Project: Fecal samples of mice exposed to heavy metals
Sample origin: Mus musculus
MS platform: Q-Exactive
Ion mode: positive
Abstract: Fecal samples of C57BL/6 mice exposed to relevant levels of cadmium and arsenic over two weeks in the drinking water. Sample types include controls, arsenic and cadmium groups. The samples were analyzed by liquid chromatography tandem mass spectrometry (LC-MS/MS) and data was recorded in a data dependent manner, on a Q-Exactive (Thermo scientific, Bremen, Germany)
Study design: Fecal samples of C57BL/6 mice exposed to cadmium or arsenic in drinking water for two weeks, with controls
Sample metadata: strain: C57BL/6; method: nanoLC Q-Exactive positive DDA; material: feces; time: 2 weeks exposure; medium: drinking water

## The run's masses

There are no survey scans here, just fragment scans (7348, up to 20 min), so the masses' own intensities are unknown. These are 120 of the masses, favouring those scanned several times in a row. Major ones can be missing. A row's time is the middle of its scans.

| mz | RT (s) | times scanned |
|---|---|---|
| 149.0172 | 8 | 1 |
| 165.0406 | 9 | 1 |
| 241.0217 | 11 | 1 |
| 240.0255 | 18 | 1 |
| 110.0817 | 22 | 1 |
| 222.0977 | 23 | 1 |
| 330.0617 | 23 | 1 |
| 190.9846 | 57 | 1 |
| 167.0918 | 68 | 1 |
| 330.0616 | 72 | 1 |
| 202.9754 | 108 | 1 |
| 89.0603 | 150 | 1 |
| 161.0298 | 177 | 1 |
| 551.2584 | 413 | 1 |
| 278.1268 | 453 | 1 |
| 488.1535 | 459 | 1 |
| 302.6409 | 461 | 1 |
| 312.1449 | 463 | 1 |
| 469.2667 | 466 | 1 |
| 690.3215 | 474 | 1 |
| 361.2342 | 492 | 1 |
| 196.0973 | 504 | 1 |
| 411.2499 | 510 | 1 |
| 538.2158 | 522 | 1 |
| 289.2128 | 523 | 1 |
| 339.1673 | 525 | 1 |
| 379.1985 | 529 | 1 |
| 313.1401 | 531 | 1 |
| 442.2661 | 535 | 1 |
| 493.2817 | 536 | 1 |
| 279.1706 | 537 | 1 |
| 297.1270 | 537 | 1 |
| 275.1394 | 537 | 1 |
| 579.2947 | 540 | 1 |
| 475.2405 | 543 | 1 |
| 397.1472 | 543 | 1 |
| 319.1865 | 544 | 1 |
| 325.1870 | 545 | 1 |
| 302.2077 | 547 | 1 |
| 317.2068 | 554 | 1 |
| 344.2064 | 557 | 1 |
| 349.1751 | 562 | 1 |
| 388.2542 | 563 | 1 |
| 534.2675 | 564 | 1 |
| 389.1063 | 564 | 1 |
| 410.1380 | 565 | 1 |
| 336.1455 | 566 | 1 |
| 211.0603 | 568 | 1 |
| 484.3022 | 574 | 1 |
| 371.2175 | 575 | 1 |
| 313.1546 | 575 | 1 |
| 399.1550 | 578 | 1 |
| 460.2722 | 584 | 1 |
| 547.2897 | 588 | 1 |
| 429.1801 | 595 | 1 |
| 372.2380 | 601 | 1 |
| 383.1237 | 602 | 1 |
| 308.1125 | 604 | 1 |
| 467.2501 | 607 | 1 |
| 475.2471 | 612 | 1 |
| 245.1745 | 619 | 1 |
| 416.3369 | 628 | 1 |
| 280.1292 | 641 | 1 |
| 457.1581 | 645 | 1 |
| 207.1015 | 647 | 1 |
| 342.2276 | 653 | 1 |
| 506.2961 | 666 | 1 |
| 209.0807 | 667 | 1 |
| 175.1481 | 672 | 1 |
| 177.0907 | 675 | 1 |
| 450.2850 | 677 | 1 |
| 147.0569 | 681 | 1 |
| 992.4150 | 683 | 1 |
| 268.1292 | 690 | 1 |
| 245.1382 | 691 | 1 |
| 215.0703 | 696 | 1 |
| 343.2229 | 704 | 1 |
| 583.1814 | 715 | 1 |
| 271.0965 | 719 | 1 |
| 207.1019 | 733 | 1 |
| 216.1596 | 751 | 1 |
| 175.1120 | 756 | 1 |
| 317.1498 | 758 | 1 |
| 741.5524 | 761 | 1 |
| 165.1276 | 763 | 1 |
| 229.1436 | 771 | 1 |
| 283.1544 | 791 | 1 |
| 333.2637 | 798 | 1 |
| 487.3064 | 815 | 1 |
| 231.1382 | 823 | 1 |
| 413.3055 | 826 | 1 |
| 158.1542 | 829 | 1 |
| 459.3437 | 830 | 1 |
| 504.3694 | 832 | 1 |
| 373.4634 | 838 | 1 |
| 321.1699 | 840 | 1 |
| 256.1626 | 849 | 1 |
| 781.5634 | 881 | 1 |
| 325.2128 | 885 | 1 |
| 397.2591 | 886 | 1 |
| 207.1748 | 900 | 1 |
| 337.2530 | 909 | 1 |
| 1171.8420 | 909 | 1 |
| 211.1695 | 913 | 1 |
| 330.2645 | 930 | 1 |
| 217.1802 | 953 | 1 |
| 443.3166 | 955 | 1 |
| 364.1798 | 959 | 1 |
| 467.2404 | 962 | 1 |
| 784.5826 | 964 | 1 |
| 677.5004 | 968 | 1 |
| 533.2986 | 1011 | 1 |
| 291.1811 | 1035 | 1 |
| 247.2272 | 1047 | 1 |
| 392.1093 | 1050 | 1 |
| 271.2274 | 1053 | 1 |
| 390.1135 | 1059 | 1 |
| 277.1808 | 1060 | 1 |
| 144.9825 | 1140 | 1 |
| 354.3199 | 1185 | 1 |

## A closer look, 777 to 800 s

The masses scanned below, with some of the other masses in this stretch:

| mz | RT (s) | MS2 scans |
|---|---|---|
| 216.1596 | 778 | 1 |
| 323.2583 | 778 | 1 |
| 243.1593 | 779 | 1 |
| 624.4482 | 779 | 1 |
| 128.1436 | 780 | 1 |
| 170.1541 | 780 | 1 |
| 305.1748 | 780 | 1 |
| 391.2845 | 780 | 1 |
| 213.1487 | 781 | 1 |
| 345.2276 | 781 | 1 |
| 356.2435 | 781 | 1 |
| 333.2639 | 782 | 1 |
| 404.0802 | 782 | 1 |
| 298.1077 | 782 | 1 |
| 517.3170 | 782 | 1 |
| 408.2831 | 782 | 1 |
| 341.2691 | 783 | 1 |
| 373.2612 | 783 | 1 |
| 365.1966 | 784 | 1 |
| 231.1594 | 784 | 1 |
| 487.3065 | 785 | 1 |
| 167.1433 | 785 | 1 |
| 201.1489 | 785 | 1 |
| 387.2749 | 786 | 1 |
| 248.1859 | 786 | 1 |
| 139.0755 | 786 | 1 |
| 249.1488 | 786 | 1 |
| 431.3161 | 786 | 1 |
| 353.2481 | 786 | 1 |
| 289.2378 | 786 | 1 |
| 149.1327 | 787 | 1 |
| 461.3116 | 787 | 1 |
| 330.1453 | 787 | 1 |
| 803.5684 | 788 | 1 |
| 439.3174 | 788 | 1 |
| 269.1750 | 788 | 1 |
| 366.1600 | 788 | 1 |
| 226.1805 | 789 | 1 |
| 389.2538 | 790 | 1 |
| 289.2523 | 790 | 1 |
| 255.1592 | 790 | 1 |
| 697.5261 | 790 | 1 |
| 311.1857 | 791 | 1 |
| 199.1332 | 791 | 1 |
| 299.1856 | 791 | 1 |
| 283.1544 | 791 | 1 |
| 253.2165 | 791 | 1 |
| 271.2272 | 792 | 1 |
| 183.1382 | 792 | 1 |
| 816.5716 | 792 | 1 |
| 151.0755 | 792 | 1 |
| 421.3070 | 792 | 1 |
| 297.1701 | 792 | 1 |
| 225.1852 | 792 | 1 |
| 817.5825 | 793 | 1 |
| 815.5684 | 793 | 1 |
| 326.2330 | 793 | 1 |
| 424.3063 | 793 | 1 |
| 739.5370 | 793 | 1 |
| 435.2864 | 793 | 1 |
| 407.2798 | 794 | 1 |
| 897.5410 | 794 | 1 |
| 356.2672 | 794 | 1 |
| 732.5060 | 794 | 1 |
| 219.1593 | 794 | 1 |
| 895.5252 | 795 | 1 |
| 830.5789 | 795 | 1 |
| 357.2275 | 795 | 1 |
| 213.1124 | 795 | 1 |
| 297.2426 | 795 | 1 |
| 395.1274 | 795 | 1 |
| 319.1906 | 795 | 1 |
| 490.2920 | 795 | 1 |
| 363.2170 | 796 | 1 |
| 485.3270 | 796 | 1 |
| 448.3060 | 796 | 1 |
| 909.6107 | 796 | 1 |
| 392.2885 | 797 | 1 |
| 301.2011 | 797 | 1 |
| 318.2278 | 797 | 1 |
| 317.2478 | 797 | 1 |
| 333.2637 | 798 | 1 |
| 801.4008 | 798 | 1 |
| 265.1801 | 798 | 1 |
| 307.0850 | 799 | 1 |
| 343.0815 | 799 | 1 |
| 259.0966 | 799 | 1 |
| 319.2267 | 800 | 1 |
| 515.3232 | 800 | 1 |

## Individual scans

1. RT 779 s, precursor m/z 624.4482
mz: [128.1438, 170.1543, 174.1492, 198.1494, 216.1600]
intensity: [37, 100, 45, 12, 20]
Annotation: Tentative formulas, best first: C35H62NO8+ 0.79. If C35H62NO8+: fragments: 216.1600 C11H22NO3+, 198.1494 C11H20NO2+, 174.1492 C9H20NO2+, 170.1543 C10H20NO+, 128.1438 C8H18N+. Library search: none.

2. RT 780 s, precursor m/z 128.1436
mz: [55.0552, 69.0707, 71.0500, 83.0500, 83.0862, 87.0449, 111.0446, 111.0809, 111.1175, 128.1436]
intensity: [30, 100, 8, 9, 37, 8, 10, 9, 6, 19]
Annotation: Ion formula C8H18N+; adduct and structure open.
Peak formulas, by exact mass:
55.0552 C4H7+ (loss of C4H11N)
69.0707 C5H9+ (loss of C3H9N)
83.0862 C6H11+ (loss of C2H7N)
111.1175 C8H15+ (loss of NH3)
128.1436 C8H18N+ (precursor)

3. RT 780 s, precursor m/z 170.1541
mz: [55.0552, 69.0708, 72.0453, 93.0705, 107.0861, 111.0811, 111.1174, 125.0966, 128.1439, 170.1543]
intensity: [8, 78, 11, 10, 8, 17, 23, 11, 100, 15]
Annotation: Ion formula C10H20NO+; adduct and structure open. Possibly formed in the source.
Peak formulas, by exact mass:
55.0552 C4H7+ (loss of C6H13NO)
69.0708 C5H9+ (loss of C5H11NO)
72.0453 C3H6NO+ (loss of C7H14)
93.0705 C7H9+
107.0861 C8H11+
111.0811 C7H11O+ (loss of C3H9N)
111.1174 C8H15+ (loss of C2H5NO)
125.0966 C8H13O+ (loss of C2H7N)
128.1439 C8H18N+ (loss of C2H2O)
170.1543 C10H20NO+ (precursor)

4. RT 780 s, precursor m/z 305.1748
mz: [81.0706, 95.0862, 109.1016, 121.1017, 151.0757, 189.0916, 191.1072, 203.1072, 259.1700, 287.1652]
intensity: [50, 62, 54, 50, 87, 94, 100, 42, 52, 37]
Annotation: Ion formula C18H25O4+; adduct and structure open.
Peak formulas, by exact mass:
81.0706 C6H9+
95.0862 C7H11+
109.1016 C8H13+ (loss of C10H12O4)
121.1017 C9H13+ (loss of C9H12O4)
151.0757 C9H11O2+ (loss of C9H14O2)
189.0916 C12H13O2+ (loss of C6H12O2)
191.1072 C12H15O2+ (loss of C6H10O2)
203.1072 C13H15O2+ (loss of C5H10O2)
259.1700 C17H23O2+ (loss of CH2O2)
287.1652 C18H23O3+ (loss of H2O)

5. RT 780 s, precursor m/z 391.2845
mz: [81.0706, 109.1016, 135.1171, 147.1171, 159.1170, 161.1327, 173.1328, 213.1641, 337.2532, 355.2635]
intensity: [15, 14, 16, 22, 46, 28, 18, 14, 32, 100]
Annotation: Likely formula C24H38O4 ([M+H]+, ion C24H39O4+). Class: Steroids and steroid derivatives.
Possible structures (probability):
CC(CCC(=O)O)C1CCC2C3CC(=O)C4CC(O)CCC4(C)C3CCC12C as [M+H]+ 16%
3beta,7beta-Dihydroxychol-5-en-24-oic Acid, CC(CCC(=O)O)C1CCC2C3C(O)C=C4CC(O)CCC4(C)C3CCC12C as [M+H]+ 6%
Muricholic acid, CC(CCC(=O)O)C1CCC2C3C(O)C(O)C4CC(O)CCC4(C)C3CCC12C as [M+H-H2O]+ 4%
12alpha-hydroxy-3-oxo-5beta-cholan-24-oate, CC(CCC(=O)O)C1CCC2C3CCC4CC(=O)CCC4(C)C3CC(O)C12C as [M+H]+ 4%
not listed 70%
Peak formulas, by exact mass:
81.0706 C6H9+
109.1016 C8H13+
135.1171 C10H15+
147.1171 C11H15+
159.1170 C12H15+
161.1327 C12H17+
173.1328 C13H17+
213.1641 C16H21+ (loss of C8H18O4)
337.2532 C24H33O+ (loss of 3 H2O)
355.2635 C24H35O2+ (loss of 2 H2O)

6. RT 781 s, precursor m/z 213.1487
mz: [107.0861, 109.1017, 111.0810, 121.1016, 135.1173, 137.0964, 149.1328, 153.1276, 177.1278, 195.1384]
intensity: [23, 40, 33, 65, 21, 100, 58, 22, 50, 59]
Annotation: Level 3: related to the [M+H-H2O]+ ion of 12-Hydroxy lauric acid, O=C(O)CCCCCCCCCCCO, with +O -H2 (+13.9793 Da). Ion formula C12H21O3+. The link is tentative.
Peak formulas, by exact mass:
107.0861 C8H11+ (loss of C4H10O3)
109.1017 C8H13+ (loss of C4H8O3)
111.0810 C7H11O+ (loss of C5H10O2)
121.1016 C9H13+ (loss of C3H8O3)
135.1173 C10H15+ (loss of C2H6O3)
137.0964 C9H13O+ (loss of C3H8O2)
153.1276 C10H17O+ (loss of C2H4O2)
177.1278 C12H17O+ (loss of 2 H2O)
195.1384 C12H19O2+ (loss of H2O)

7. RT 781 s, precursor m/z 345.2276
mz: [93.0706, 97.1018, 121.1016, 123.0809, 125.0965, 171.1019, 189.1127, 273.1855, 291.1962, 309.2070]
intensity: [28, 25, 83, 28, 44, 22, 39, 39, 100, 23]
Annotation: Likely formula C18H32O6 ([M+H]+, ion C18H33O6+).
Peak formulas, by exact mass:
93.0706 C7H9+
97.1018 C7H13+
121.1016 C9H13+
123.0809 C8H11O+
125.0965 C8H13O+
171.1019 C9H15O3+ (loss of C9H18O3)
189.1127 C9H17O4+ (loss of C9H16O2)
273.1855 C18H25O2+
291.1962 C18H27O3+ (loss of 3 H2O)
309.2070 C18H29O4+ (loss of 2 H2O)

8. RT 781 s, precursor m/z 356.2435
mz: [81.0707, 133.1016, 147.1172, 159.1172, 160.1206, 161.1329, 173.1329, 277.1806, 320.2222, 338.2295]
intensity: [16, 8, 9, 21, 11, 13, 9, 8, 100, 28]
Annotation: Ion formula C19H34NO5+; adduct and structure open.
Peak formulas, by exact mass:
81.0707 C6H9+
133.1016 C10H13+
147.1172 C11H15+
159.1172 C12H15+
161.1329 C12H17+ (loss of C7H17NO5)
173.1329 C13H17+
277.1806 C17H25O3+
320.2222 C19H30NO3+ (loss of 2 H2O)

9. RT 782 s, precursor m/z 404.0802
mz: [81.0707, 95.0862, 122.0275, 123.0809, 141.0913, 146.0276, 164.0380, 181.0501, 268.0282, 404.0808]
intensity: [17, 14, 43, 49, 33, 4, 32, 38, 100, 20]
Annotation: Tentative formulas, best first: C19H18NO7S+ 0.82. If C19H18NO7S+: peaks explained: 268.0282 C11H10NO5S+, 181.0501 C9H9O4+, 164.0380 C5H10NO3S+, 146.0276 C5H8NO2S+, 123.0809 C8H11O+, 122.0275 C3H8NO2S+, 95.0862 C7H11+, 81.0707 C6H9+. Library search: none.

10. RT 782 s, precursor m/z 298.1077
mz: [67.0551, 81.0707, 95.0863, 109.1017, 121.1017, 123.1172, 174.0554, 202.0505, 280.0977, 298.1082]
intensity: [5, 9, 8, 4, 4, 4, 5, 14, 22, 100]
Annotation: Likely formula C17H15NO4 ([M+H]+, ion C17H16NO4+).
Peak formulas, by exact mass:
67.0551 C5H7+
81.0707 C6H9+
95.0863 C7H11+
174.0554 C10H8NO2+ (loss of C7H8O2)
202.0505 C11H8NO3+ (loss of C6H8O)
280.0977 C17H14NO3+ (loss of H2O)
298.1082 C17H16NO4+ (precursor)

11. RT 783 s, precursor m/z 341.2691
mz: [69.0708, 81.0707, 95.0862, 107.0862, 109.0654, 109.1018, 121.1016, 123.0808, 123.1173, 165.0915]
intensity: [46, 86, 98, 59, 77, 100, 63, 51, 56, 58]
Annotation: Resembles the [M+H-H2O]+ spectrum of FA 18:1;O2 (m/z 297.2424); the precursor differs by +C2H4O. That gives C20H37O4+. Treat the relationship as a lead only.
Peak formulas, by exact mass:
69.0708 C5H9+
81.0707 C6H9+
95.0862 C7H11+
107.0862 C8H11+
109.1018 C8H13+
121.1016 C9H13+
123.0808 C8H11O+
123.1173 C9H15+

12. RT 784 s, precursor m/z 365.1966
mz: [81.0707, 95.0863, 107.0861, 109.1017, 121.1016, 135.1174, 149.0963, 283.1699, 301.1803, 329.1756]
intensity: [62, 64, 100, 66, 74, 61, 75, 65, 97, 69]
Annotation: Likely formula C20H28O6 ([M+H]+, ion C20H29O6+).
Peak formulas, by exact mass:
81.0707 C6H9+
95.0863 C7H11+
107.0861 C8H11+
109.1017 C8H13+
121.1016 C9H13+
135.1174 C10H15+
149.0963 C10H13O+
283.1699 C19H23O2+
301.1803 C19H25O3+ (loss of CH2O2 + H2O)
329.1756 C20H25O4+ (loss of 2 H2O)

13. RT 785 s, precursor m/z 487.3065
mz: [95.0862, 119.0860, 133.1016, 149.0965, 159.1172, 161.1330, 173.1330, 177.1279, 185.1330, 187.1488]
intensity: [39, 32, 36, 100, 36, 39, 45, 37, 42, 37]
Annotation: Ion formula C29H43O6+; adduct and structure open.
Peak formulas, by exact mass:
95.0862 C7H11+
119.0860 C9H11+
133.1016 C10H13+
149.0965 C10H13O+
159.1172 C12H15+
161.1330 C12H17+
173.1330 C13H17+
177.1279 C12H17O+
185.1330 C14H17+
187.1488 C14H19+

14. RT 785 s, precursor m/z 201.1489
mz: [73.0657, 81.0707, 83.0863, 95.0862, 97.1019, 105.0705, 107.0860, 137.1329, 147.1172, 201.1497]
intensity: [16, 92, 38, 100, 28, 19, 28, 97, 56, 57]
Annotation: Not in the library, but it fragments like FA 12:2;O2 offset by -27.9949 = -CO. Likely C11H20O3, observed as [M+H]+. The link is tentative.
Peak formulas, by exact mass:
73.0657 C4H9O+ (loss of C7H12O2)
81.0707 C6H9+ (loss of C5H12O3)
83.0863 C6H11+ (loss of C5H10O3)
95.0862 C7H11+ (loss of C4H10O3)
105.0705 C8H9+
107.0860 C8H11+
137.1329 C10H17+ (loss of CH2O2 + H2O)
147.1172 C11H15+ (loss of 3 H2O)
201.1497 C11H21O3+ (precursor)

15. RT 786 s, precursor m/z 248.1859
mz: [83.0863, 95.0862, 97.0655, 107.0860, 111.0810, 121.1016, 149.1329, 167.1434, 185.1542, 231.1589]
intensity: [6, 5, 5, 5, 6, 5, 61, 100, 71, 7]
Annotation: Likely formula C12H22O4 ([M+NH4]+, ion C12H26NO4+).
Peak formulas, by exact mass:
83.0863 C6H11+ (loss of C6H15NO4)
95.0862 C7H11+
97.0655 C6H9O+
107.0860 C8H11+
111.0810 C7H11O+
121.1016 C9H13+
149.1329 C11H17+
167.1434 C11H19O+
185.1542 C11H21O2+ (loss of CH5NO2)
231.1589 C12H23O4+ (loss of NH3)

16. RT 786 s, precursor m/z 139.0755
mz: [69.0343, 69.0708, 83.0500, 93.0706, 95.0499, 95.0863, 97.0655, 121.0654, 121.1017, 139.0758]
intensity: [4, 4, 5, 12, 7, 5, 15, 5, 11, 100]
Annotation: Ion formula C8H11O2+; adduct and structure open.
Peak formulas, by exact mass:
69.0343 C4H5O+ (loss of C4H6O)
69.0708 C5H9+ (loss of C3H2O2)
83.0500 C5H7O+ (loss of C3H4O)
93.0706 C7H9+ (loss of CH2O2)
95.0499 C6H7O+ (loss of C2H4O)
95.0863 C7H11+ (loss of CO2)
97.0655 C6H9O+ (loss of C2H2O)
121.0654 C8H9O+ (loss of H2O)
139.0758 C8H11O2+ (precursor)

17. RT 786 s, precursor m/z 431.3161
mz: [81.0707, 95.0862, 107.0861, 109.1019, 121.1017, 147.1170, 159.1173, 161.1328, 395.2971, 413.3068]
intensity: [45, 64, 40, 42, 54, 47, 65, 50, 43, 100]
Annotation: Likely CC(CCCC(CO)C(=O)O)C1CCC2C3C(O)CC4CC(O)CCC4(C)C3CC(O)C12C or a close isomer (C27H46O6, [M+H-2H2O]+). Class: Steroids and steroid derivatives.
Possible structures for C27H46O6 [M+H-2H2O]+ (probability):
CC(CCCC(CO)C(=O)O)C1CCC2C3C(O)CC4CC(O)CCC4(C)C3CC(O)C12C 16%
CC(CCC(O)C(C)C(=O)O)C1CCC2C3C(O)CC4CC(O)CCC4(C)C3CC(O)C12C 7%
CC(CC(O)CC(C)C1CCC2C3C(O)CC4CC(O)CCC4(C)C3CC(O)C12C)C(=O)O 4%
not listed 73%
Peak formulas, by exact mass:
81.0707 C6H9+
95.0862 C7H11+
107.0861 C8H11+
109.1019 C8H13+
121.1017 C9H13+
147.1170 C11H15+
159.1173 C12H15+
161.1328 C12H17+
395.2971 C27H39O2+ (loss of 2 H2O)
413.3068 C27H41O3+ (loss of H2O)

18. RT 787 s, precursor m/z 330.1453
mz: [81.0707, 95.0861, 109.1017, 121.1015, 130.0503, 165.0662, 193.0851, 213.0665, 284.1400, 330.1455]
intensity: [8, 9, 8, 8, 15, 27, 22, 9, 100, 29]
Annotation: Likely formula C17H19N3O4 ([M+H]+, ion C17H20N3O4+).
Peak formulas, by exact mass:
81.0707 C6H9+
95.0861 C7H11+
109.1017 C8H13+
121.1015 C9H13+
130.0503 C5H8NO3+
165.0662 C8H9N2O2+ (loss of C9H11NO2)
193.0851 C9H11N3O2+•
213.0665 C12H9N2O2+ (loss of C5H11NO2)
284.1400 C16H18N3O2+ (loss of CH2O2)
330.1455 C17H20N3O4+ (precursor)

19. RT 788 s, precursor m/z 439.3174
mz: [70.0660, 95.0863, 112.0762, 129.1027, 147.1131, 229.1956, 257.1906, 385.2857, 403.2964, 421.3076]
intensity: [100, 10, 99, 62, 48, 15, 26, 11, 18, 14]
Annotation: Ion formula probably C24H43N2O5+.
Peak formulas, by exact mass:
70.0660 C4H8N+
95.0863 C7H11+
112.0762 C6H10NO+
129.1027 C6H13N2O+
147.1131 C6H15N2O2+
229.1956 C17H25+
385.2857 C24H37N2O2+ (loss of 3 H2O)
403.2964 C24H39N2O3+ (loss of 2 H2O)
421.3076 C24H41N2O4+ (loss of H2O)

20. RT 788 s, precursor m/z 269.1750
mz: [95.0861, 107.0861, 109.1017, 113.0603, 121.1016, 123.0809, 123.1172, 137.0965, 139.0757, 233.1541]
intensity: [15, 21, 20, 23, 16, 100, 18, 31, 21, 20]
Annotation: Ion formula C15H25O4+; adduct and structure open.
Peak formulas, by exact mass:
95.0861 C7H11+ (loss of C8H14O4)
107.0861 C8H11+ (loss of C7H14O4)
109.1017 C8H13+ (loss of C7H12O4)
113.0603 C6H9O2+ (loss of C9H16O2)
121.1016 C9H13+ (loss of C6H12O4)
123.0809 C8H11O+ (loss of C7H14O3)
123.1172 C9H15+ (loss of C6H10O4)
137.0965 C9H13O+ (loss of C6H12O3)
139.0757 C8H11O2+ (loss of C7H14O2)
233.1541 C15H21O2+ (loss of 2 H2O)

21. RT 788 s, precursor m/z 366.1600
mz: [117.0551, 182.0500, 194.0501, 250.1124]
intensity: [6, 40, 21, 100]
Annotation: Likely formula C16H23N5O3S ([M+H]+, ion C16H24N5O3S+). Class: Purine nucleosides.
Possible structures for C16H23N5O3S [M+H]+ (probability):
CSc1nc(NCC=C(C)C)c2ncn(C3CC(O)C(CO)O3)c2n1 (in silico) 19%
not listed 81%
Peak formulas, by exact mass:
117.0551 C5H9O3+
182.0500 C6H8N5S+ (loss of C10H16O3)
194.0501 C7H8N5S+ (loss of C9H16O3)
250.1124 C11H16N5S+ (loss of C5H8O3)

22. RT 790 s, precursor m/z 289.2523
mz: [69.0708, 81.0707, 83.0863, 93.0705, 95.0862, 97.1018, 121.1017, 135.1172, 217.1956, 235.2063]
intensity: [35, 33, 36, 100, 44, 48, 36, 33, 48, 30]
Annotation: Ion formula C20H33O+; adduct and structure open.
Peak formulas, by exact mass:
69.0708 C5H9+
81.0707 C6H9+
83.0863 C6H11+
93.0705 C7H9+ (loss of C13H24O)
95.0862 C7H11+ (loss of C13H22O)
97.1018 C7H13+ (loss of C13H20O)
121.1017 C9H13+ (loss of C11H20O)
135.1172 C10H15+ (loss of C10H18O)
217.1956 C16H25+ (loss of C4H8O)
235.2063 C16H27O+ (loss of C4H6)

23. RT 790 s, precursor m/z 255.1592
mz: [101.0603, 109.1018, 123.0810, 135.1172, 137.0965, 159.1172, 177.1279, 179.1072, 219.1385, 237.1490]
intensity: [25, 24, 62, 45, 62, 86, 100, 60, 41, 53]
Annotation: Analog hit: 7-methylidene-10-oxo-4-propan-2-ylundec-5-enoic acid | C=C(C=CC(CCC(=O)O)C(C)C)CCC(C)=O | [M+H]+ | delta +1.9793 | +O -CH2. Ion C14H23O4+, neutral C14H22O4. The scaffold is a hypothesis.
Peak formulas, by exact mass:
101.0603 C5H9O2+ (loss of C9H14O2)
109.1018 C8H13+ (loss of C6H10O4)
123.0810 C8H11O+ (loss of C6H12O3)
135.1172 C10H15+ (loss of C4H8O4)
137.0965 C9H13O+ (loss of C5H10O3)
159.1172 C12H15+
177.1279 C12H17O+ (loss of C2H6O3)
179.1072 C11H15O2+ (loss of C3H8O2)
219.1385 C14H19O2+ (loss of 2 H2O)
237.1490 C14H21O3+ (loss of H2O)

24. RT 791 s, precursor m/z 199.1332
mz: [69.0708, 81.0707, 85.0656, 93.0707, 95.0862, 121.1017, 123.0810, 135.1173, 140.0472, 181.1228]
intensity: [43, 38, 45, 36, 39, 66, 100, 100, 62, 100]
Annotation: Likely formula C11H18O3 ([M+H]+, ion C11H19O3+).
Peak formulas, by exact mass:
69.0708 C5H9+ (loss of C6H10O3)
81.0707 C6H9+ (loss of C5H10O3)
85.0656 C5H9O+ (loss of C6H10O2)
93.0707 C7H9+ (loss of C4H10O3)
95.0862 C7H11+ (loss of C4H8O3)
121.1017 C9H13+ (loss of C2H6O3)
123.0810 C8H11O+ (loss of C3H8O2)
135.1173 C10H15+ (loss of CH2O2 + H2O)
181.1228 C11H17O2+ (loss of H2O)

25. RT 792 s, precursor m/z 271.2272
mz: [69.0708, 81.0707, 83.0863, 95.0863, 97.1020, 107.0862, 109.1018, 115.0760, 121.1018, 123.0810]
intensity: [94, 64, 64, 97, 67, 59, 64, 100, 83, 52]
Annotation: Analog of FA 18:2;O; mass difference -26.0157, -C2H2. So [M+H]+ of C16H30O3. The scaffold is a hypothesis.
Peak formulas, by exact mass:
69.0708 C5H9+
81.0707 C6H9+ (loss of C10H22O3)
83.0863 C6H11+ (loss of C10H20O3)
95.0863 C7H11+ (loss of C9H20O3)
97.1020 C7H13+ (loss of C9H18O3)
107.0862 C8H11+
109.1018 C8H13+ (loss of C8H18O3)
121.1018 C9H13+

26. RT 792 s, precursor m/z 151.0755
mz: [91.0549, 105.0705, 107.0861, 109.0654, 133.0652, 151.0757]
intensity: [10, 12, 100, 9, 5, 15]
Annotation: Ion formula C9H11O2+; adduct and structure open. Class: Benzene and substituted derivatives. Possibly formed in the source.
Peak formulas, by exact mass:
91.0549 C7H7+ (loss of C2H4O2)
105.0705 C8H9+ (loss of CH2O2)
107.0861 C8H11+ (loss of CO2)
109.0654 C7H9O+ (loss of C2H2O)
133.0652 C9H9O+ (loss of H2O)
151.0757 C9H11O2+ (precursor)

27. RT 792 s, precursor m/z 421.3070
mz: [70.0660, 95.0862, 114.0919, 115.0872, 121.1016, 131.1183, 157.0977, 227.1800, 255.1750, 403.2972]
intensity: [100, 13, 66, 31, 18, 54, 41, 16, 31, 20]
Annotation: Formula only (level 4): C24H40N2O4, [M+H]+.
Peak formulas, by exact mass:
70.0660 C4H8N+
95.0862 C7H11+
114.0919 C6H12NO+
115.0872 C5H11N2O+
121.1016 C9H13+
131.1183 C6H15N2O+
157.0977 C7H13N2O2+
227.1800 C17H23+ (loss of C7H18N2O4)
403.2972 C24H39N2O3+ (loss of H2O)

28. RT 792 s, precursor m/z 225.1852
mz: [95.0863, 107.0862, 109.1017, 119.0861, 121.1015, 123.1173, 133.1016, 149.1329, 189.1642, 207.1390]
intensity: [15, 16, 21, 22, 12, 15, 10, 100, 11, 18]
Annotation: Likely formula C14H24O2 ([M+H]+, ion C14H25O2+).
Peak formulas, by exact mass:
95.0863 C7H11+ (loss of C7H14O2)
107.0862 C8H11+ (loss of C6H14O2)
109.1017 C8H13+ (loss of C6H12O2)
119.0861 C9H11+
121.1015 C9H13+ (loss of C5H12O2)
123.1173 C9H15+ (loss of C5H10O2)
149.1329 C11H17+ (loss of C3H8O2)
189.1642 C14H21+ (loss of 2 H2O)

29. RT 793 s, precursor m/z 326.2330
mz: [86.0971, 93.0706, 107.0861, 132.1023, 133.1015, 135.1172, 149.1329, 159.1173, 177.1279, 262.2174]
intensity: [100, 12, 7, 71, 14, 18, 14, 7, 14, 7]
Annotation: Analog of JA-L-Ile (CCC=CCC1C(=O)CCC1CC(=O)NC(C(=O)O)C(C)CC); mass difference +2.0157, +H2. Likely C18H31NO4, observed as [M+H]+. The scaffold is a hypothesis.
Peak formulas, by exact mass:
86.0971 C5H12N+
93.0706 C7H9+
107.0861 C8H11+
132.1023 C6H14NO2+ (loss of C12H18O2)
133.1015 C10H13+ (loss of C8H19NO4)
135.1172 C10H15+ (loss of C8H17NO4)
149.1329 C11H17+ (loss of C7H15NO4)
177.1279 C12H17O+ (loss of C6H15NO3)
262.2174 C17H28NO+ (loss of CH2O2 + H2O)

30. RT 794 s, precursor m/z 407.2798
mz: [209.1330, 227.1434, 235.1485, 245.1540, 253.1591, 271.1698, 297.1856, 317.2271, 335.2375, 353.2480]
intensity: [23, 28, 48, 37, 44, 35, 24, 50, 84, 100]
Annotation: Ion formula C24H39O5+; adduct and structure open. Class: Steroids and steroid derivatives.
Peak formulas, by exact mass:
209.1330 C16H17+
245.1540 C16H21O2+ (loss of C8H18O3)
317.2271 C24H29+
335.2375 C24H31O+
353.2480 C24H33O2+ (loss of 3 H2O)

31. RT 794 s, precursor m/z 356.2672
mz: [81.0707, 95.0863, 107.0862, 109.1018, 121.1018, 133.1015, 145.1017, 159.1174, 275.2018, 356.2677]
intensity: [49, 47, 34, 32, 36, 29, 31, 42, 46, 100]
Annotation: Ion formula probably C24H35O2+. What was isolated is the M+1 isotope of that ion.

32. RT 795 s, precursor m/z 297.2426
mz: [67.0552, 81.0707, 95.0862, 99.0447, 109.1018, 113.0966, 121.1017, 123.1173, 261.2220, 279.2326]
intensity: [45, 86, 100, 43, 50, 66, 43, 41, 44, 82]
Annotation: Ion formula C18H33O3+; adduct and structure open.
Peak formulas, by exact mass:
67.0552 C5H7+
81.0707 C6H9+
95.0862 C7H11+
99.0447 C5H7O2+ (loss of C13H26O)
109.1018 C8H13+ (loss of C10H20O3)
113.0966 C7H13O+ (loss of C11H20O2)
121.1017 C9H13+ (loss of C9H20O3)
123.1173 C9H15+ (loss of C9H18O3)
261.2220 C18H29O+ (loss of 2 H2O)
279.2326 C18H31O2+ (loss of H2O)

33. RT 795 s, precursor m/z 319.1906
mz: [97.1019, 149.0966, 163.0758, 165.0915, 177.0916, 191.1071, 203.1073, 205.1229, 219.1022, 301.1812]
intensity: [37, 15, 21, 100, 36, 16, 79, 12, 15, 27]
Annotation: Ion formula C19H27O4+; adduct and structure open.
Peak formulas, by exact mass:
97.1019 C7H13+
149.0966 C10H13O+ (loss of C9H14O3)
163.0758 C10H11O2+ (loss of C9H16O2)
165.0915 C10H13O2+ (loss of C9H14O2)
177.0916 C11H13O2+ (loss of C8H14O2)
191.1071 C12H15O2+ (loss of C7H12O2)
203.1073 C13H15O2+ (loss of C6H12O2)
205.1229 C13H17O2+ (loss of C6H10O2)
219.1022 C13H15O3+ (loss of C6H12O)
301.1812 C19H25O3+ (loss of H2O)

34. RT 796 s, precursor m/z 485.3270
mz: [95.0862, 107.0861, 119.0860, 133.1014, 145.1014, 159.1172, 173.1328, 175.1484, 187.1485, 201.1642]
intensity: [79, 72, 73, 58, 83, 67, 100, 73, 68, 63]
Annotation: Ion formula C30H45O5+; adduct and structure open.
Peak formulas, by exact mass:
95.0862 C7H11+
107.0861 C8H11+
119.0860 C9H11+
133.1014 C10H13+
145.1014 C11H13+
159.1172 C12H15+
173.1328 C13H17+
175.1484 C13H19+
187.1485 C14H19+
201.1642 C15H21+

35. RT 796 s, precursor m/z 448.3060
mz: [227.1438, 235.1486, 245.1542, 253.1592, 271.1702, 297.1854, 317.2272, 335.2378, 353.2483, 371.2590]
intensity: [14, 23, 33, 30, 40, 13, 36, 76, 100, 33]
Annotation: Ion formula probably C26H42NO5+. Class: Steroids and steroid derivatives.
Peak formulas, by exact mass:
227.1438 C16H19O+
235.1486 C18H19+
245.1542 C16H21O2+
271.1702 C18H23O2+ (loss of C8H19NO3)
317.2272 C24H29+
335.2378 C24H31O+
353.2483 C24H33O2+
371.2590 C24H35O3+ (loss of C2H7NO2)

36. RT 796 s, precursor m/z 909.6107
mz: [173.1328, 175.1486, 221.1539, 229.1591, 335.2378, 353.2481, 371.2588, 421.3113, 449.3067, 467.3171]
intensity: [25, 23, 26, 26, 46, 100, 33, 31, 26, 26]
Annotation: Low-mass fragments fit 173.1328 C13H17+. No confident formula. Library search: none.

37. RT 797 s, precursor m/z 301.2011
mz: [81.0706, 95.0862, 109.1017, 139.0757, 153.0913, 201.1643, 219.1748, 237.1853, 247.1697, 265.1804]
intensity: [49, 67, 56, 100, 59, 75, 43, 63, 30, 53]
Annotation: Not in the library, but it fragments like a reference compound (O=C(O)CCCCCCCCCCC(=O)CCCCC(=O)O) offset by -14.0157 = -CH2. Likely C16H28O5, observed as [M+H]+. The formula is firmer than the structure.
Peak formulas, by exact mass:
81.0706 C6H9+
95.0862 C7H11+
109.1017 C8H13+ (loss of C8H16O5)
201.1643 C15H21+
219.1748 C15H23O+
237.1853 C15H25O2+ (loss of CH2O2 + H2O)
247.1697 C16H23O2+ (loss of 3 H2O)
265.1804 C16H25O3+ (loss of 2 H2O)

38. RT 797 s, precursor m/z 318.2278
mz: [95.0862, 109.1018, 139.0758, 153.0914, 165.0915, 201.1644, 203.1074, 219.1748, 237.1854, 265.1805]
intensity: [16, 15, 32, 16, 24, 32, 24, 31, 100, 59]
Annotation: Elutes with scan 37, and together they fit one molecule, C16H28O5, as [M+H]+ there and [M+NH4]+ here. The ion is then C16H32NO5+.
Peak formulas, by exact mass:
95.0862 C7H11+
109.1018 C8H13+
139.0758 C8H11O2+
153.0914 C9H13O2+
165.0915 C10H13O2+
201.1644 C15H21+
219.1748 C15H23O+
237.1854 C15H25O2+
265.1805 C16H25O3+ (loss of 2 H2O + NH3)

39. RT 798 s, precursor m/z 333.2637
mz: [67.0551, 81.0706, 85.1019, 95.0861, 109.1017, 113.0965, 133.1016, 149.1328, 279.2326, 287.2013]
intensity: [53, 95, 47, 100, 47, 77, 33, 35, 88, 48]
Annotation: Likely formula C18H36O5 ([M+H]+, ion C18H37O5+). Class: Fatty Acyls.
Possible structures for C18H36O5 [M+H]+ (probability):
CCCCCC(O)C(O)CC(O)CCCCCCCCC(=O)O (in silico) 5%
9,10,13-trihydroxystearic acid, CCCCCC(O)CCC(O)C(O)CCCCCCCC(=O)O 4%
9,12,13-trihydroxyoctadecanoic acid, CCCCCC(O)C(O)CCC(O)CCCCCCCC(=O)O (in silico) 3%
not listed 88%
Peak formulas, by exact mass:
67.0551 C5H7+
81.0706 C6H9+
85.1019 C6H13+
95.0861 C7H11+
109.1017 C8H13+
113.0965 C7H13O+
133.1016 C10H13+
149.1328 C11H17+
279.2326 C18H31O2+ (loss of 3 H2O)

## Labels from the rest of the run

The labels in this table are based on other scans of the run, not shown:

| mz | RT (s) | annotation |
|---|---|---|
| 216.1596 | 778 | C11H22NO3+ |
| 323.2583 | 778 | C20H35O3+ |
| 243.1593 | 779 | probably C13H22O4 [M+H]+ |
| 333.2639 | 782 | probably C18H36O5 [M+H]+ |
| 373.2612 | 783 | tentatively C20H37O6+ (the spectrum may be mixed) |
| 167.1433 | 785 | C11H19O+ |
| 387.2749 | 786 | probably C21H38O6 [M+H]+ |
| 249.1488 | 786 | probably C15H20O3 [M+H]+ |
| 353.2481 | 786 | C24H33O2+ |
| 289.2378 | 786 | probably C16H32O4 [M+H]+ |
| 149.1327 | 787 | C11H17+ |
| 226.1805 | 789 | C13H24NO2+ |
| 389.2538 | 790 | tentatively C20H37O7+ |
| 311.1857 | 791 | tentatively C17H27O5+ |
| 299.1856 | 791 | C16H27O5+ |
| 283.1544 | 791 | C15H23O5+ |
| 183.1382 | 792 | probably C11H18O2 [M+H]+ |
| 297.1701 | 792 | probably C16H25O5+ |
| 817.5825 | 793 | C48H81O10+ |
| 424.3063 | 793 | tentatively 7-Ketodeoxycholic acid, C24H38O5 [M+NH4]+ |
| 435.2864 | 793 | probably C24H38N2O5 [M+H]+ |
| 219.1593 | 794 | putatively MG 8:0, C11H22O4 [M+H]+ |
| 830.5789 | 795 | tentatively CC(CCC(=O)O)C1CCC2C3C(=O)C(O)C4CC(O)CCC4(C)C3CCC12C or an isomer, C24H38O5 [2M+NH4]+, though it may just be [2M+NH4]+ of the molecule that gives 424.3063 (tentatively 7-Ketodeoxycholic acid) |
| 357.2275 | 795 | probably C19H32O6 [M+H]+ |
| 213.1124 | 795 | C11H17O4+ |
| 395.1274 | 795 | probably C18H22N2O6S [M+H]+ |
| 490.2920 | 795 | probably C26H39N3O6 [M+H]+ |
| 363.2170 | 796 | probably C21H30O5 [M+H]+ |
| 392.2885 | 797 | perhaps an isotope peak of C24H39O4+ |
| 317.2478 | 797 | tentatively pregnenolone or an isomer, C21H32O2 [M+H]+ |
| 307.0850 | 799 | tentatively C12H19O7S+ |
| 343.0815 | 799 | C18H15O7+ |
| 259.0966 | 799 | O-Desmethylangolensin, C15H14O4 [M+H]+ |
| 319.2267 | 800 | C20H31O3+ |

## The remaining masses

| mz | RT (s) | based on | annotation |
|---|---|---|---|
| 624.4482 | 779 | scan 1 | no label |
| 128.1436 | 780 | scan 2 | C8H18N+ |
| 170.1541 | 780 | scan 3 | C10H20NO+ |
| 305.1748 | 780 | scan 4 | C18H25O4+ |
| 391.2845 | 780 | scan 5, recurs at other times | probably C24H38O4 [M+H]+ (perhaps background, or a peak's tail) |
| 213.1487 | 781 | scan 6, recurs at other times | C12H21O3+ (perhaps background, or a peak's tail) |
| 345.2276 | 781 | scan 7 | probably C18H32O6 [M+H]+ |
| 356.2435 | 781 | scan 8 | C19H34NO5+ |
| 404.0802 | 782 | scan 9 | no label |
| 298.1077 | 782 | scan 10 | probably C17H15NO4 [M+H]+ |
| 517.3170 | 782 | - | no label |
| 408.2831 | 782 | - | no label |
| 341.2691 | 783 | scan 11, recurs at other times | C20H37O4+ (perhaps background, or a peak's tail) |
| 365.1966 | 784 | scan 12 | probably C20H28O6 [M+H]+ |
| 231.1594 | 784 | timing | probably [M+H]+ of the molecule that gives 248.1859 (C12H22O4) |
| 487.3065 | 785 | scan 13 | C29H43O6+ |
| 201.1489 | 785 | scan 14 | probably C11H20O3 [M+H]+ |
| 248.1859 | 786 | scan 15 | probably C12H22O4 [M+NH4]+ |
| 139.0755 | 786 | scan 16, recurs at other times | C8H11O2+ (perhaps background, or a peak's tail) |
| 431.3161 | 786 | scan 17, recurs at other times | likely CC(CCCC(CO)C(=O)O)C1CCC2C3C(O)CC4CC(O)CCC4(C)C3CC(O)C12C or an isomer, C27H46O6 [M+H-2H2O]+ (perhaps background, or a peak's tail) |
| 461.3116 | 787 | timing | probably [2M+H]+ of the molecule that gives 248.1859 (C12H22O4) |
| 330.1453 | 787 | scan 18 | probably C17H19N3O4 [M+H]+ |
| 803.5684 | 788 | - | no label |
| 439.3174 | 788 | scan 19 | tentatively C24H43N2O5+ |
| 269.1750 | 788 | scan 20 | C15H25O4+ |
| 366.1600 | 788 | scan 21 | probably C16H23N5O3S [M+H]+ |
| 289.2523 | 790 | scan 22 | C20H33O+ |
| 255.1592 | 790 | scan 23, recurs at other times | probably C14H22O4 [M+H]+ (perhaps background, or a peak's tail) |
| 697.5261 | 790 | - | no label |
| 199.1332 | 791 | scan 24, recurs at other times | probably C11H18O3 [M+H]+ (perhaps background, or a peak's tail) |
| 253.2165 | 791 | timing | probably [M+H-H2O]+ of the molecule that gives 271.2272 (C16H30O3) |
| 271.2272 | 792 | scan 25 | probably C16H30O3 [M+H]+ |
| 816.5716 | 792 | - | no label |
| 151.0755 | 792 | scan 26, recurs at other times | C9H11O2+ (perhaps background, or a peak's tail) |
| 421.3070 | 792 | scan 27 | probably C24H40N2O4 [M+H]+ |
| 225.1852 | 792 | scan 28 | probably C14H24O2 [M+H]+ |
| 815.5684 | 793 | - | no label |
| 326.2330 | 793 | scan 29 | probably C18H31NO4 [M+H]+ |
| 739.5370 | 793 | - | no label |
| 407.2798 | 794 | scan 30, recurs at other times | C24H39O5+ (perhaps background, or a peak's tail) |
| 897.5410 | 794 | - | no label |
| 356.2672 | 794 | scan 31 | perhaps an isotope peak of C24H35O2+ |
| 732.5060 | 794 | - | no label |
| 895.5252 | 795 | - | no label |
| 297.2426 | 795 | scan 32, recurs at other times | C18H33O3+ (perhaps background, or a peak's tail) |
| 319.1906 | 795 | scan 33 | C19H27O4+ |
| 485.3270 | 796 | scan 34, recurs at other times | C30H45O5+ (perhaps background, or a peak's tail) |
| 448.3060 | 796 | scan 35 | tentatively C26H42NO5+ |
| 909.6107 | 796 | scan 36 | no label |
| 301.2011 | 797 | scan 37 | probably C16H28O5 [M+H]+ |
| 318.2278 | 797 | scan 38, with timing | probably [M+NH4]+ of the molecule that gives 301.2011 (C16H28O5) |
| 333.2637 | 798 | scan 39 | probably C18H36O5 [M+H]+ |
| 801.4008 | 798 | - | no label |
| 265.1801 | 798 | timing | probably [M+H-2H2O]+ of the molecule that gives 301.2011 (C16H28O5) |
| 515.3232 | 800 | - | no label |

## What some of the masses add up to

- At 786 s, 3 masses probably come from one molecule, C12H22O4: 248.1859 [M+NH4]+, 231.1594 [M+H]+ and 461.3116 [2M+H]+.
- At 792 s, 2 masses probably come from one molecule, C16H30O3: 271.2272 [M+H]+ and 253.2165 [M+H-H2O]+.
- At 797 s, 3 masses probably come from one molecule, C16H28O5: 301.2011 [M+H]+, 318.2278 [M+NH4]+ and 265.1801 [M+H-2H2O]+.